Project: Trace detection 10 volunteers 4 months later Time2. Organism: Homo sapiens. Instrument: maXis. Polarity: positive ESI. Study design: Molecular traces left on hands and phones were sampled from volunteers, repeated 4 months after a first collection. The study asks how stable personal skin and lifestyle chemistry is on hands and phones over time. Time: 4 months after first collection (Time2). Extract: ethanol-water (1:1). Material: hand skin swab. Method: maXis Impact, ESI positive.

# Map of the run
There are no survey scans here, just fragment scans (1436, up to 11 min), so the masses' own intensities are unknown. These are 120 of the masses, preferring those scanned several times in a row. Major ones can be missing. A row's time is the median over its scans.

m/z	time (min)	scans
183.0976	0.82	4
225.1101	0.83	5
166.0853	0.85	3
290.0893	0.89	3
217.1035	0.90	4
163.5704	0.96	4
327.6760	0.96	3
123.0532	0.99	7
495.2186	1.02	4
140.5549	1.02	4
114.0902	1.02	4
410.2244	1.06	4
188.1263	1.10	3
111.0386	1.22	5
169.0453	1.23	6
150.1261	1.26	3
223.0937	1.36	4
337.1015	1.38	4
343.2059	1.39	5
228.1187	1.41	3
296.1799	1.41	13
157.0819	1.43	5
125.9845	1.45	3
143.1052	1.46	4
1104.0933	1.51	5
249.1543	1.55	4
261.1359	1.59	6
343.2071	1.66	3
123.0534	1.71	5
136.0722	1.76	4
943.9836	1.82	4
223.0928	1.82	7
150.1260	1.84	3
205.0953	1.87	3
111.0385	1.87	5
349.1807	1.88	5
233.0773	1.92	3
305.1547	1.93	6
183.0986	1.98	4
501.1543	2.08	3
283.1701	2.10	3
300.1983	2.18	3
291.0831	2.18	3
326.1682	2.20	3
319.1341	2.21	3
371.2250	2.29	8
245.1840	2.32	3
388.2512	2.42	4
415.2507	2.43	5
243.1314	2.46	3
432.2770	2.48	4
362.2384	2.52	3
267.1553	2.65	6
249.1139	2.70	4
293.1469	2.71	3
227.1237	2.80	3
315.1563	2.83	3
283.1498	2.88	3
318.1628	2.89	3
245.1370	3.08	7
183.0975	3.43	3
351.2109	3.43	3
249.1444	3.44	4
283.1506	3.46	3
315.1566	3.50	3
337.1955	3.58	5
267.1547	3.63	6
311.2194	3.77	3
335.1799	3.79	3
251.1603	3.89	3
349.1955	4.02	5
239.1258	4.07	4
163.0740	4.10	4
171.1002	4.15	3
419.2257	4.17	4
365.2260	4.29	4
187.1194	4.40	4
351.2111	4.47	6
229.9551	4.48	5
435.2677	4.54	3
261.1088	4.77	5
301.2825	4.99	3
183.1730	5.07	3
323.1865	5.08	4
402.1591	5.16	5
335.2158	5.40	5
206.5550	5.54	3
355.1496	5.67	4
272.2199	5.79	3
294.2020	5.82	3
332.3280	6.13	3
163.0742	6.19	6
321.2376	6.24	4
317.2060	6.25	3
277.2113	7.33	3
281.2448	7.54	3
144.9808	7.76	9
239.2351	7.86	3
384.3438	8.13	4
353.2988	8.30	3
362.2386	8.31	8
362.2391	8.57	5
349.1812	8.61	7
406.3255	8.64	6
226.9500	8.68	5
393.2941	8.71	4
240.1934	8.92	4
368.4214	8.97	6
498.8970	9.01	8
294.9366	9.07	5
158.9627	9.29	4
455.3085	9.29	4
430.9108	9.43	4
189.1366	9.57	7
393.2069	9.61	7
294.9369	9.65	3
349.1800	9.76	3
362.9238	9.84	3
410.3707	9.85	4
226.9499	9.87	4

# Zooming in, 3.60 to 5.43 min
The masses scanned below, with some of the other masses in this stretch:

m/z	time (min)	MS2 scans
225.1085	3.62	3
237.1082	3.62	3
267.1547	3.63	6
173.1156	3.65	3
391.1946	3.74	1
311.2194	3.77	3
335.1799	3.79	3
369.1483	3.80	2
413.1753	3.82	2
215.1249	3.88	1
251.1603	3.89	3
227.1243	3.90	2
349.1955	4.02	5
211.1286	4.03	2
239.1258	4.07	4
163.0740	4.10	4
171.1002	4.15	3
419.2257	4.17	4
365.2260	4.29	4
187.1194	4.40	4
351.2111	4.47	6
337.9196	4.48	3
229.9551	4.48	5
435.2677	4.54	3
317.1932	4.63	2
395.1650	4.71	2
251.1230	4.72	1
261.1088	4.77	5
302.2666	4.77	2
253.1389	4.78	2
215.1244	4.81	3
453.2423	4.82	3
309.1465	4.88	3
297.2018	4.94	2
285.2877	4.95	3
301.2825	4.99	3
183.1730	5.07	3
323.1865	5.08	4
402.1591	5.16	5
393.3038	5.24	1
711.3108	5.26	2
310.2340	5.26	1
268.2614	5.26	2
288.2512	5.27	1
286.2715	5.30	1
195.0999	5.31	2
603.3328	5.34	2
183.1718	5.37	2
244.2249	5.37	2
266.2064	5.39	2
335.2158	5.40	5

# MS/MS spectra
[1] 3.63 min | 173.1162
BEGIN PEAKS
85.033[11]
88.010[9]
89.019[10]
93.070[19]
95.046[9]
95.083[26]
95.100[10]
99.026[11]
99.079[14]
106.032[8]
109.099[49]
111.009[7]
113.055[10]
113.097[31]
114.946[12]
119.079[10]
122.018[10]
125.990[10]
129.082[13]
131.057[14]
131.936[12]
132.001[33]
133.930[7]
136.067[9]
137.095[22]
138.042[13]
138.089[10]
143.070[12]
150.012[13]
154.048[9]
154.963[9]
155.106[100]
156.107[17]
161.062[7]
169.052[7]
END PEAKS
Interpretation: Neutral losses: H2O to 155.106, 2 H2O to 137.095. Ion formula probably C9H17O3+. Much of the strong signal is not assigned to this ion.

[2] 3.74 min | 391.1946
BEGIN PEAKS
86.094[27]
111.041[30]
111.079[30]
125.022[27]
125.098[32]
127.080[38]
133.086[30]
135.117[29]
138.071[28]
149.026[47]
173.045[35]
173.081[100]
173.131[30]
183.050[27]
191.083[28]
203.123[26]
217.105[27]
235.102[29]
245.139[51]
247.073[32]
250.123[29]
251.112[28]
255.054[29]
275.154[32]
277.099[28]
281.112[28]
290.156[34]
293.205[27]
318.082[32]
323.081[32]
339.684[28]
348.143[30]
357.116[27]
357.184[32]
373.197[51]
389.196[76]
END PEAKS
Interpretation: Neutral losses: C6H10O4 to 245.139. Ion formula C18H31O9+; adduct and structure open. This scan alone may not settle the call.

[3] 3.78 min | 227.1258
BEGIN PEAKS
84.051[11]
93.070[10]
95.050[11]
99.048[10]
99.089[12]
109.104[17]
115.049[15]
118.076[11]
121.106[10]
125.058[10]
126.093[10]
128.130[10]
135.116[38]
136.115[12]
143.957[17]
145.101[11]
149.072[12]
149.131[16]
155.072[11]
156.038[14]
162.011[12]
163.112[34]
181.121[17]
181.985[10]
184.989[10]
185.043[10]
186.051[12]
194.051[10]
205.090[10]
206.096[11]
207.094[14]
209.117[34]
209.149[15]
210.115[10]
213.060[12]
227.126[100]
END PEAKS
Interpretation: Neutral losses: H2O to 209.117, CH2O2 to 181.121, CH2O2 + H2O to 163.112. Ion formula probably C12H19O4+.

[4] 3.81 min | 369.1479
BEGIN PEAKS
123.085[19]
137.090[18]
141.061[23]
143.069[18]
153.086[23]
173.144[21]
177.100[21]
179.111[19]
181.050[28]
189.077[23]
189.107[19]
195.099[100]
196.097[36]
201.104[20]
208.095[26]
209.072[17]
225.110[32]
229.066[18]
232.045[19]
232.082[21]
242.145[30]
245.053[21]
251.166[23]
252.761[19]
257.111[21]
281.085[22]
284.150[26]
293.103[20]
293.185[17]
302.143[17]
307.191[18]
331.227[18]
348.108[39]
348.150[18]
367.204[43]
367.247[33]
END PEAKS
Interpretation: Ion formula probably C16H26NaO8+. This ion alone may not settle the call. Much of the strong signal is not assigned to this ion.

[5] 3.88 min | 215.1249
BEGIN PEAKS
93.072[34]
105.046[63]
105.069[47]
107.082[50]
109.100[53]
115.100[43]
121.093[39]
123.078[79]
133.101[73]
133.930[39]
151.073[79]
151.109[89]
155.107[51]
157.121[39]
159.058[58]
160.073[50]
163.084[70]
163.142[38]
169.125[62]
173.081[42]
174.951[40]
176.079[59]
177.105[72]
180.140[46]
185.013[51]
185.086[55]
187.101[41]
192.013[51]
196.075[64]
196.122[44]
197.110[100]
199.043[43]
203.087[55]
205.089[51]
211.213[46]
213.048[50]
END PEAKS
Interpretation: Neutral losses: CH2O2 + H2O to 151.109. Ion formula probably C11H19O4+. This scan alone may not settle the call. Much of the strong signal is not assigned to this ion.

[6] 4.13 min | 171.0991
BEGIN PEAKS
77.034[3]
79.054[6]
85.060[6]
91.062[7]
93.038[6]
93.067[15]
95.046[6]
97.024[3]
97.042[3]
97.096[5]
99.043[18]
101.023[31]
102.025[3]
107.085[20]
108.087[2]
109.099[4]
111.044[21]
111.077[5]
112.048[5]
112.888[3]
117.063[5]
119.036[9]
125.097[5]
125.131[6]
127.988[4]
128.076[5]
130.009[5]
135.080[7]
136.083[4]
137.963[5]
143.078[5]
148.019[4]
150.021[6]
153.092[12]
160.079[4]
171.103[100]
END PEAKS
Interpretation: Neutral losses: 2 H2O to 135.080. Ion formula C9H15O3+; adduct and structure open. This scan alone may not settle the call.

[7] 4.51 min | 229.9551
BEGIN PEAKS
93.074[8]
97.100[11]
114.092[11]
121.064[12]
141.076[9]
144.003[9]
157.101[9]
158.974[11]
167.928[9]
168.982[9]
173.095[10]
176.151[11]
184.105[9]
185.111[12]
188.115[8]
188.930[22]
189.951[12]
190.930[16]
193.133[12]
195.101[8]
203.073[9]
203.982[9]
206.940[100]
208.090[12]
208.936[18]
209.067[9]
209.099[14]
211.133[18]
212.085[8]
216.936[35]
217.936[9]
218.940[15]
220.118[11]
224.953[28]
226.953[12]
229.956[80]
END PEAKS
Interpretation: Likely inorganic or metal-containing ion. This scan alone may not settle the call.

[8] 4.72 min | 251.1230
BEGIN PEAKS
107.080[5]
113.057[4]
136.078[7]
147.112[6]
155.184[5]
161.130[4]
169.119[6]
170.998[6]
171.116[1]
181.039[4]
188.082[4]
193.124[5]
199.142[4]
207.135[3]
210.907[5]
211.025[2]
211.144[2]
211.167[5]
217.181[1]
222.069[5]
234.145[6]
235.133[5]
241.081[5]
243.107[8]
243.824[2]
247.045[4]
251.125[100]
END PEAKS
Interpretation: Neutral losses: CO2 to 207.135. Ion formula probably C12H20NaO4+. This ion alone may not settle the call.

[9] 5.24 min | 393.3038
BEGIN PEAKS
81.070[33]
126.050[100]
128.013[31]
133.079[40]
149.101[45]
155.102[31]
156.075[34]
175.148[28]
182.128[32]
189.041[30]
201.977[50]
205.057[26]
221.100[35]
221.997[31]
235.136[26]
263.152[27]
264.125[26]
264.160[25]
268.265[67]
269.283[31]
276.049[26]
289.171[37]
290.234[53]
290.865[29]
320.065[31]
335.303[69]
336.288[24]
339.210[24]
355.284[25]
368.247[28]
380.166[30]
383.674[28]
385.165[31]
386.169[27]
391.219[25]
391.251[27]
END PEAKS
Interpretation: Ion formula probably C21H42N2NaO3+. This ion alone may not settle the call.

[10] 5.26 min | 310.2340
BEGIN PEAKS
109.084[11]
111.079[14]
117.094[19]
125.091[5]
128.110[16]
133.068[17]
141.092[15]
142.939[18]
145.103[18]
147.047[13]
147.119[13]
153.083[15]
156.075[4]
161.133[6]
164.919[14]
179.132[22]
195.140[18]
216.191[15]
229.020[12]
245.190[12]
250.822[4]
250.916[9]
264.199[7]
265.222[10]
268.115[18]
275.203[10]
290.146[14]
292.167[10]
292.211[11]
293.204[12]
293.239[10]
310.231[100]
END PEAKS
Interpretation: Ion formula C16H33NNaO3+; adduct and structure open. This ion alone may not settle the call. Much of the strong signal is not assigned to this ion.

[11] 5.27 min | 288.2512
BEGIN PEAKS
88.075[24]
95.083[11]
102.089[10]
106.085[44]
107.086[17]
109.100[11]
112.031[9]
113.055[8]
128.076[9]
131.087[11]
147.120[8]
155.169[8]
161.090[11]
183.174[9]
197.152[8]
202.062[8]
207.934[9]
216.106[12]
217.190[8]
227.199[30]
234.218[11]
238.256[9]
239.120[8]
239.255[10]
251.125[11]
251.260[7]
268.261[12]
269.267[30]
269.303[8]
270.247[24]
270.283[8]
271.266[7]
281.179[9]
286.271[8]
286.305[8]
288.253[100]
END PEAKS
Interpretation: Tentatively Lauryl diethanolamide, CCCCCCCCCCCC(=O)N(CCO)CCO or a related isomer (C16H33NO3, [M+H]+).

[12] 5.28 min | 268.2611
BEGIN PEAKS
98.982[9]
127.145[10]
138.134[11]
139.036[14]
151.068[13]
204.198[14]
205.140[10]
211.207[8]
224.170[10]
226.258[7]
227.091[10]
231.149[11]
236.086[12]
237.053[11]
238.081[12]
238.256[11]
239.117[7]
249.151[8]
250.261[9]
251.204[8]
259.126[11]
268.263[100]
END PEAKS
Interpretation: Ion formula probably C17H34NO+. This ion alone may not settle the call.

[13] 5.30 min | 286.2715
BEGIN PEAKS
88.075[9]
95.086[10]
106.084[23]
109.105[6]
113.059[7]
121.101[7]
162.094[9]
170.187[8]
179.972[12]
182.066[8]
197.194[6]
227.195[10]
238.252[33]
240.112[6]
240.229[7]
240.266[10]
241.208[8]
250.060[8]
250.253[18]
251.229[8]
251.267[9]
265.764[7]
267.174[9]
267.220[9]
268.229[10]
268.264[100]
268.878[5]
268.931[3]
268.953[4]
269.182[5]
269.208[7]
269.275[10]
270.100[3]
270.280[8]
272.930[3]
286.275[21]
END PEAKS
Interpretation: Neutral losses: H2O to 268.264, 2 H2O to 250.253. Ion C17H36NO2+, likely [M+H]+ of C17H35NO2; structure open.

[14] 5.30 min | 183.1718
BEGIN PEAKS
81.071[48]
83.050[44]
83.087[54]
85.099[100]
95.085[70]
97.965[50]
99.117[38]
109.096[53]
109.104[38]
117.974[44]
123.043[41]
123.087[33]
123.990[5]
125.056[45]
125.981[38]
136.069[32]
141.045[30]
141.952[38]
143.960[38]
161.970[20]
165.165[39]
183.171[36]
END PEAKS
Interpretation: Ion formula probably C12H23O+. This scan alone may not settle the call.

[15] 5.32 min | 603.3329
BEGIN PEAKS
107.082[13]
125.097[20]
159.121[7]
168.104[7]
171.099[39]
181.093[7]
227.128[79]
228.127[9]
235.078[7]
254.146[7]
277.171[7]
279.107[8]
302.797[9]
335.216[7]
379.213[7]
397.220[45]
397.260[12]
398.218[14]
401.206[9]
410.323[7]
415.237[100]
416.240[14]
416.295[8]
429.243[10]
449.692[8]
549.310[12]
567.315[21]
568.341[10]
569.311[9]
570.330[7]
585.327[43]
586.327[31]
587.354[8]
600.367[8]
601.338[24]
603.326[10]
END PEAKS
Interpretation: Neutral losses: H2O to 585.327, 2 H2O to 567.315. Ion formula probably C30H51O12+.

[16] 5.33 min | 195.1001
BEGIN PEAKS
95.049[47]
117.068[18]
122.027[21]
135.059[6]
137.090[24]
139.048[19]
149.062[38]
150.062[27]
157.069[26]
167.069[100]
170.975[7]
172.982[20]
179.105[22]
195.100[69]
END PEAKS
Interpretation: Neutral losses: C2H4 to 167.069. Ion formula probably C11H15O3+.

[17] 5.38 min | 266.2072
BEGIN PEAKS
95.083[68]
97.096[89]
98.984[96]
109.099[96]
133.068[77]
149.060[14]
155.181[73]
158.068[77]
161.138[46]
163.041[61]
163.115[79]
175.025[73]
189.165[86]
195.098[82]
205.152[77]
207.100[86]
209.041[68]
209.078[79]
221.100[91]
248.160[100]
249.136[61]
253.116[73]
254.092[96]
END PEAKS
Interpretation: Ion formula probably C14H29NNaO2+. This ion alone may not settle the call.

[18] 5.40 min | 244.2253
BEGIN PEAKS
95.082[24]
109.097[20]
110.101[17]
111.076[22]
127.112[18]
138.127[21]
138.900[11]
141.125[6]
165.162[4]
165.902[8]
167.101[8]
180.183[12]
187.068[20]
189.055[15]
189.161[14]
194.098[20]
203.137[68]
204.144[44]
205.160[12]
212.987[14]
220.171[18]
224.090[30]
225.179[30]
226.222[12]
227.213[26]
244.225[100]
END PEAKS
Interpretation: Ion formula probably C14H30NO2+. This scan alone may not settle the call. Much of the strong signal is not assigned to this ion.

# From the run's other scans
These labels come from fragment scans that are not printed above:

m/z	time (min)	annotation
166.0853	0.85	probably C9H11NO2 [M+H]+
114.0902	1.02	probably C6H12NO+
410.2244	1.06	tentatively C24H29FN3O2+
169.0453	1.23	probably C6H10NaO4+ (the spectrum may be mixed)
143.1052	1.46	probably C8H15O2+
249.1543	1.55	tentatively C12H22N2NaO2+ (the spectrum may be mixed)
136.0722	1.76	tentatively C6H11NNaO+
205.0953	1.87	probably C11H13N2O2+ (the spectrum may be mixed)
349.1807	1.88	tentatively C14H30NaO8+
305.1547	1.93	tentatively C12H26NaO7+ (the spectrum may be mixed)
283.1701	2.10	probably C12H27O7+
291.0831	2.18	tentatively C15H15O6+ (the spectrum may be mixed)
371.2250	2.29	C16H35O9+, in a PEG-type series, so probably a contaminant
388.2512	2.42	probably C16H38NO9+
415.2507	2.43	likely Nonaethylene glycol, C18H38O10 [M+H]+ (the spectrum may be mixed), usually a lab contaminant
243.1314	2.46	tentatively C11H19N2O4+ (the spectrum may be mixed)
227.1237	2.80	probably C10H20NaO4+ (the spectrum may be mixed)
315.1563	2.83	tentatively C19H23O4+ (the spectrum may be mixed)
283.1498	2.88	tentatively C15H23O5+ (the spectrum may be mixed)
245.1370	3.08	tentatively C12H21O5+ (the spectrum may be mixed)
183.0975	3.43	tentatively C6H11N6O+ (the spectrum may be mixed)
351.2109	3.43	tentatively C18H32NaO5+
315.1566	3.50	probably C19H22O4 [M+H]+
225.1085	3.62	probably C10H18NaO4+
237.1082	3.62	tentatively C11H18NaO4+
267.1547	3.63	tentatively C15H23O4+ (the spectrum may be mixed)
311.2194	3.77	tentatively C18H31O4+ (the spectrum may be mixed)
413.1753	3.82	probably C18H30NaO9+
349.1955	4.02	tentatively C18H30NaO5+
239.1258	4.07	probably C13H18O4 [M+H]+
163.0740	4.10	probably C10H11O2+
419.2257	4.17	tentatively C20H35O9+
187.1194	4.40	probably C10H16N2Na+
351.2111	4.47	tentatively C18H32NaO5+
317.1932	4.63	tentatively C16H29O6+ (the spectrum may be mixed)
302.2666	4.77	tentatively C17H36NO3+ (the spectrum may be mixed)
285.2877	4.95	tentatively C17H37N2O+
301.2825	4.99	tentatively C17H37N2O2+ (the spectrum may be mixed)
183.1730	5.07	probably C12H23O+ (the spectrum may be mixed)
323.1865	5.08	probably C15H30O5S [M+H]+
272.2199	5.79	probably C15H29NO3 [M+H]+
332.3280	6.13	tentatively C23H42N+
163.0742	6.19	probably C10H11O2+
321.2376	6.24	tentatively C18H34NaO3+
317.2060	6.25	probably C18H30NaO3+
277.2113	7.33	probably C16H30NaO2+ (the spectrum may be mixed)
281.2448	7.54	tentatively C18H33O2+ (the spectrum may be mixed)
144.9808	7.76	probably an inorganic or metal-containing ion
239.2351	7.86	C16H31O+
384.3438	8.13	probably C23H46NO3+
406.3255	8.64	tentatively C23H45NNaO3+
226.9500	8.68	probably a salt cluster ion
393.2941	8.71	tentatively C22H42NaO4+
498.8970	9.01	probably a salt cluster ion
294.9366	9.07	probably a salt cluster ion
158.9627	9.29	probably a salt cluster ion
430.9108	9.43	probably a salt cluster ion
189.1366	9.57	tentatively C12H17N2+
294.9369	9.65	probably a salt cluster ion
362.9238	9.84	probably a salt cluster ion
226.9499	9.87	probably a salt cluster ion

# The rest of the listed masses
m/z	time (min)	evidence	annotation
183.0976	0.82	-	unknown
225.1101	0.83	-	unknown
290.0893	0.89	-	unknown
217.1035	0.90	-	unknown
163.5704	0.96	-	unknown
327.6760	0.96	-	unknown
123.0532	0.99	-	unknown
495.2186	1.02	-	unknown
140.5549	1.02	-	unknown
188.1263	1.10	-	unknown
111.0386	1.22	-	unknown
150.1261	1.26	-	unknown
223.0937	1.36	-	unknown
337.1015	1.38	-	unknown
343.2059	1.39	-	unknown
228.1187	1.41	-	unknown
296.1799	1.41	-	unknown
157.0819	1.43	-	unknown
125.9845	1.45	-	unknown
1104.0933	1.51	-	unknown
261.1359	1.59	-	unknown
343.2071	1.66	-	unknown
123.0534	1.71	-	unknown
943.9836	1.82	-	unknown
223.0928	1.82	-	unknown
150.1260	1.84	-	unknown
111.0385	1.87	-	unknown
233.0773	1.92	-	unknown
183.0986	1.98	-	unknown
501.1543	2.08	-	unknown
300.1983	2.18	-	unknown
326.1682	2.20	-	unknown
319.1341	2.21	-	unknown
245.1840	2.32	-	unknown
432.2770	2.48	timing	probably [M+NH4]+ of the molecule that gives 415.2507 (likely Nonaethylene glycol), usually a lab contaminant
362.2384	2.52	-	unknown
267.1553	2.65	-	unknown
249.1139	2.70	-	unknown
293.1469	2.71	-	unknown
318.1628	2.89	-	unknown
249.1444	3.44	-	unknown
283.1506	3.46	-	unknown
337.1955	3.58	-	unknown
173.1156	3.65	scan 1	tentatively C9H17O3+ (the spectrum may be mixed)
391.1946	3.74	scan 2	probably C18H31O9+
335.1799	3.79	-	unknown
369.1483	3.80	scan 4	tentatively C16H26NaO8+ (the spectrum may be mixed)
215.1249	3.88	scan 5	tentatively C11H19O4+ (the spectrum may be mixed)
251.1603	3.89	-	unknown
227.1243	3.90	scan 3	tentatively C12H19O4+
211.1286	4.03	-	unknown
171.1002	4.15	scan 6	probably C9H15O3+
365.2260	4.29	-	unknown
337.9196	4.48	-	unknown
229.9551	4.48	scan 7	probably an inorganic or metal-containing ion
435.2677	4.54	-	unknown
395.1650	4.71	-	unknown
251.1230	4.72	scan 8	tentatively C12H20NaO4+
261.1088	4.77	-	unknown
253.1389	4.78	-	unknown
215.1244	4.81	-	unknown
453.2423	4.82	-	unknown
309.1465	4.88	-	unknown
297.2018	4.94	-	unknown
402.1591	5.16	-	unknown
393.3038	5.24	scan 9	tentatively C21H42N2NaO3+
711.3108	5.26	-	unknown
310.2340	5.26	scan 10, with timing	probably [M+Na]+ of the molecule that gives 288.2512 (tentatively Lauryl diethanolamide or an isomer), usually a lab contaminant
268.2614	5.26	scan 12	tentatively C17H34NO+
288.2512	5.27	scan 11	tentatively Lauryl diethanolamide or an isomer, C16H33NO3 [M+H]+, usually a lab contaminant
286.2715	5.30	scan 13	probably C17H35NO2 [M+H]+
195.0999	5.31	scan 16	tentatively C11H15O3+
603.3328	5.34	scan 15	tentatively C30H51O12+
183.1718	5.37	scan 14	tentatively C12H23O+
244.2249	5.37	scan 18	tentatively C14H30NO2+ (the spectrum may be mixed)
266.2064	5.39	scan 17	tentatively C14H29NNaO2+
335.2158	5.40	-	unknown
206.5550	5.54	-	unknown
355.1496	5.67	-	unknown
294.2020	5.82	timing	probably [M+Na]+ of the molecule that gives 272.2199 (C15H29NO3)
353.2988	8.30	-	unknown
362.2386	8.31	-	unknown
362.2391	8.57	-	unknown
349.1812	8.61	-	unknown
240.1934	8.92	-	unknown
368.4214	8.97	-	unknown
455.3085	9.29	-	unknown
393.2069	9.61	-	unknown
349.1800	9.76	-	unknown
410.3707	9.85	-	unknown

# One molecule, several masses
- At 2.43 min, 2 masses probably come from one molecule, likely Nonaethylene glycol (C18H38O10), usually a lab contaminant: 415.2507 [M+H]+ and 432.2770 [M+NH4]+.
- At 5.27 min, 2 masses probably come from one molecule, tentatively Lauryl diethanolamide or an isomer (C16H33NO3), usually a lab contaminant: 288.2512 [M+H]+ and 310.2340 [M+Na]+.
- At 5.79 min, 2 masses probably come from one molecule, C15H29NO3: 272.2199 [M+H]+ and 294.2020 [M+Na]+.